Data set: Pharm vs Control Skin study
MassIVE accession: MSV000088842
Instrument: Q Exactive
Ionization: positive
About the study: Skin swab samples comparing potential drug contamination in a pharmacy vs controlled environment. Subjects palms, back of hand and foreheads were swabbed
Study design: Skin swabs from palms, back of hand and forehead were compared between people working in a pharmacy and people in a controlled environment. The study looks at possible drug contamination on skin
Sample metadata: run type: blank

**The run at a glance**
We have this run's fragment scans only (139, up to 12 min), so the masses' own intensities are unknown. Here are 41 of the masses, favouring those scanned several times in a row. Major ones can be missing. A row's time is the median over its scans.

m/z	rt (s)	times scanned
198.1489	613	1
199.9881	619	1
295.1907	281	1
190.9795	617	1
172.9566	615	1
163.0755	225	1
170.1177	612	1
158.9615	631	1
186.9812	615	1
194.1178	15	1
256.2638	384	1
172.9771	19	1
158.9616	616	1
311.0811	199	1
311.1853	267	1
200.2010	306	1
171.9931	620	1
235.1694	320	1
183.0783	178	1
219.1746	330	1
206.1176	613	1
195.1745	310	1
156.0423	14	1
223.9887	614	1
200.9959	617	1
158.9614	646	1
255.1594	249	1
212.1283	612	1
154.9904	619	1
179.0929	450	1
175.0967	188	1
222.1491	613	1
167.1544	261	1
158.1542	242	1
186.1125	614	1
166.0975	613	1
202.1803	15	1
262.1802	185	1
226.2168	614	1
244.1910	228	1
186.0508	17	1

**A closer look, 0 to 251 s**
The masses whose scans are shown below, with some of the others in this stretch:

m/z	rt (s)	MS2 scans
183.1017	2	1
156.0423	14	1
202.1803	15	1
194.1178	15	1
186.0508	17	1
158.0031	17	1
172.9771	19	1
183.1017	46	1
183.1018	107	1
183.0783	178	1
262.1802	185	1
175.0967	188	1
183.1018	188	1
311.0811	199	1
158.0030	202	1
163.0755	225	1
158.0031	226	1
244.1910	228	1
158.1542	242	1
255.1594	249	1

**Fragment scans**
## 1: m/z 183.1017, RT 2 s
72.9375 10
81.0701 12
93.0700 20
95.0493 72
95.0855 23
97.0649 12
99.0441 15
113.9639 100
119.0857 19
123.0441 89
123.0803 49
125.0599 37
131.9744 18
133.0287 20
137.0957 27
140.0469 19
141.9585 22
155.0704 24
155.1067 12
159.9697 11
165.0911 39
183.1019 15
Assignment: Losses from the precursor: H2O to 165.0911, C2H4 to 155.0704, CH2O2 to 137.0957, C2H4O2 to 123.0803. C10H15O3+; most likely C10H14O3 as [M+H]+. No structure assigned. Estimated probability 0.81.

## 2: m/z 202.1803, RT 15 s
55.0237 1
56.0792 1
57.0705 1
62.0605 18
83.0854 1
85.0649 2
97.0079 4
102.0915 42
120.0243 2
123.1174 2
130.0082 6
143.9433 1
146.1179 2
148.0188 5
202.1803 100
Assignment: [M+H]+ of C11H23NO2, probably 4-Hydroxy-1-(2-hydroxyethyl)-2,2,6,6-tetramethylpiperidine, CC1(C)CC(O)CC(C)(C)N1CCO. Estimated probability 0.76.
Chance of each structure for C11H23NO2 [M+H]+:
4-Hydroxy-1-(2-hydroxyethyl)-2,2,6,6-tetramethylpiperidine, CC1(C)CC(O)CC(C)(C)N1CCO (0.76)
1-(2-hydroxyethyl)-2,2,5,6-tetramethylpiperidin-4-ol, CC1C(O)CC(C)(C)N(CCO)C1C (0.04)
1-(2-hydroxyethyl)-2,2,5,5-tetramethylpiperidin-4-ol, CC1(C)CN(CCO)C(C)(C)CC1O (0.04)
not listed (0.16)

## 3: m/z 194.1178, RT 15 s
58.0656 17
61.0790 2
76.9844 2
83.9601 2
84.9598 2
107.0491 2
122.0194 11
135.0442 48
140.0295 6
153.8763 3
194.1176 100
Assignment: Losses from the precursor: C3H9N to 135.0442. C11H16NO2+; most likely C11H15NO2 as [M+H]+. No structure assigned. This scan alone may not settle the call. Estimated probability 0.86.
Chance of each structure for C11H15NO2 [M+H]+:
1,3-Benzodioxolylbutanamine, CCC(N)Cc1ccc2c(c1)OCO2 (0.17)
3-[[ethyl(methyl)amino]methyl]benzoic acid, CCN(C)Cc1cccc(C(=O)O)c1 (0.03)
not listed (0.80)

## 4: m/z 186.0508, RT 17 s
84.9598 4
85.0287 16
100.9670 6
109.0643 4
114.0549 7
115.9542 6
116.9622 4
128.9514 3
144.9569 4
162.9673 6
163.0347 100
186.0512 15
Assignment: Small ions: 114.0549 C5H8NO2+, 85.0287 C4H5O2+.

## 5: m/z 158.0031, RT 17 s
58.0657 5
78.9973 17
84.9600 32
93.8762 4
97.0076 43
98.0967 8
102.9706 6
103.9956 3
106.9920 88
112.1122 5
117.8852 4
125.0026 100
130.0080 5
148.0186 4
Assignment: Likely calcium adduct ion: CaC6H4N3+. Estimated probability 0.67.

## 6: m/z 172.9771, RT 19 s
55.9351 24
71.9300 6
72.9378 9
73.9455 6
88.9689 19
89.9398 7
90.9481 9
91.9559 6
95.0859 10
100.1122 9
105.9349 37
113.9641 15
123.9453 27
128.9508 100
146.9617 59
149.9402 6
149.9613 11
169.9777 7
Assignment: Reads as inorganic or metal-containing ion. Estimated probability 0.80.

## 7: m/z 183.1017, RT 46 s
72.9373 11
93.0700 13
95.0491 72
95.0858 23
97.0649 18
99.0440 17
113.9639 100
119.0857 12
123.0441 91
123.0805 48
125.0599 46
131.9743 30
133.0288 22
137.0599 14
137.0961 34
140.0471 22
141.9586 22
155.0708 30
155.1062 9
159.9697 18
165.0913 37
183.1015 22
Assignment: Losses from the precursor: H2O to 165.0913, C2H4 to 155.0708, CH2O2 to 137.0961, C2H4O2 to 123.0805. C10H15O3+; most likely C10H14O3 as [M+H]+. No structure assigned. Estimated probability 0.80.

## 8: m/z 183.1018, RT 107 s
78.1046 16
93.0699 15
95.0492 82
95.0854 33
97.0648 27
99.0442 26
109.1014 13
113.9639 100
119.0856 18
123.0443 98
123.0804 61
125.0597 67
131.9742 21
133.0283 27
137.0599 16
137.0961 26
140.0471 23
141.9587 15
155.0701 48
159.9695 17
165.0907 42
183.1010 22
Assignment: Losses from the precursor: H2O to 165.0907, C2H4 to 155.0701, CH2O2 to 137.0961, C2H4O2 to 123.0804. C10H15O3+; most likely C10H14O3 as [M+H]+. No structure assigned. Estimated probability 0.80.

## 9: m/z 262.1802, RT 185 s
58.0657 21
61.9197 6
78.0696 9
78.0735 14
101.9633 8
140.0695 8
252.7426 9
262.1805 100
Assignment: Best ion formula, uncertain: C16H24NO2+.

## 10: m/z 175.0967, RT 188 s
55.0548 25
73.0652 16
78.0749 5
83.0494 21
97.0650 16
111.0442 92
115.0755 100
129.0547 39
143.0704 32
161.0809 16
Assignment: Losses from the precursor: CH4O to 143.0704, C2H6O to 129.0547, C2H4O2 to 115.0755. [M+H]+ of C8H14O4, probably Dimethyl adipate, COC(=O)CCCCC(=O)OC. Estimated probability 0.76.
Chance of each structure for C8H14O4 [M+H]+:
Dimethyl adipate, COC(=O)CCCCC(=O)OC (0.76)
not listed (0.24)

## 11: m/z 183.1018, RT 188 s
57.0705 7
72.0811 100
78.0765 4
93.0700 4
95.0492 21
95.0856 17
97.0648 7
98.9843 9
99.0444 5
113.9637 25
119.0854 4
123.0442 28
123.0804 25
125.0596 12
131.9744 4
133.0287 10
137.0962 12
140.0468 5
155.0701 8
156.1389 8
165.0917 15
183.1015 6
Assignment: Losses from the precursor: H2O to 165.0917, CH2O2 to 137.0962, C2H4O2 to 123.0804. The ion is C10H15O3+. Estimated probability 0.99.

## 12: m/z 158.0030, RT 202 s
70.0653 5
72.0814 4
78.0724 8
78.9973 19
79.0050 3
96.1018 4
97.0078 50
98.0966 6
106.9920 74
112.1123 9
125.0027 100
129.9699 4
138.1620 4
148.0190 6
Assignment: Unknown.

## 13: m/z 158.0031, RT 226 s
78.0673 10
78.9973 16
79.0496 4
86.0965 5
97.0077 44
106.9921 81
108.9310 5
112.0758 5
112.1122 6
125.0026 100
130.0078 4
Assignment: Unassigned.

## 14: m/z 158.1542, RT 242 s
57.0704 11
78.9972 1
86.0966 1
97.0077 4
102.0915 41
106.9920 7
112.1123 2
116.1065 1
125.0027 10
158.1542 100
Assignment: Losses from the precursor: C4H8 to 102.0915. C9H20NO+; most likely C9H19NO as [M+H]+. No structure assigned. Estimated probability 0.82.

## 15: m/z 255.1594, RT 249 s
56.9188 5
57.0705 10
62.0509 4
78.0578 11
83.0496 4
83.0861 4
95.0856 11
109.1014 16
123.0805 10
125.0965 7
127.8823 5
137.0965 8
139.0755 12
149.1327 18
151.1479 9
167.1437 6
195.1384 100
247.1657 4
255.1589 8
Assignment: Losses from the precursor: C2H4O2 to 195.1384, C6H10O4 to 109.1014. C14H23O4+; most likely C14H22O4 as [M+H]+. No structure assigned. Estimated probability 0.88.

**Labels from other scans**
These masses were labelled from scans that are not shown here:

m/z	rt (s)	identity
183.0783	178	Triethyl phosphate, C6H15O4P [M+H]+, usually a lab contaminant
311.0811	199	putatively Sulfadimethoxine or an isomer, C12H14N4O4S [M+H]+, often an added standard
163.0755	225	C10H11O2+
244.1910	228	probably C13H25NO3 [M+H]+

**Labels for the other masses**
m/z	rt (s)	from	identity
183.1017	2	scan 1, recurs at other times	probably C10H14O3 [M+H]+ (perhaps background, or a peak's tail)
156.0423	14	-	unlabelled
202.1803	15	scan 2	likely 4-Hydroxy-1-(2-hydroxyethyl)-2,2,6,6-tetramethylpiperidine, C11H23NO2 [M+H]+, usually a lab contaminant
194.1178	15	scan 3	probably C11H15NO2 [M+H]+
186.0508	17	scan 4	unlabelled
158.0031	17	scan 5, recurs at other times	probably a calcium adduct ion (perhaps background, or a peak's tail)
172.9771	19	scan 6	probably an inorganic or metal-containing ion
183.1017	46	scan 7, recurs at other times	probably C10H14O3 [M+H]+ (perhaps background, or a peak's tail)
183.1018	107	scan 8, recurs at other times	probably C10H14O3 [M+H]+ (perhaps background, or a peak's tail)
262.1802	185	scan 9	tentatively C16H24NO2+
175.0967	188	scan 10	likely Dimethyl adipate, C8H14O4 [M+H]+, usually a lab contaminant
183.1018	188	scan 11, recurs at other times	C10H15O3+ (perhaps background, or a peak's tail)
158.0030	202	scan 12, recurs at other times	unlabelled (perhaps background, or a peak's tail)
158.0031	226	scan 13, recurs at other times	unlabelled (perhaps background, or a peak's tail)
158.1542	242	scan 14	probably C9H19NO [M+H]+
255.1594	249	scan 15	probably C14H22O4 [M+H]+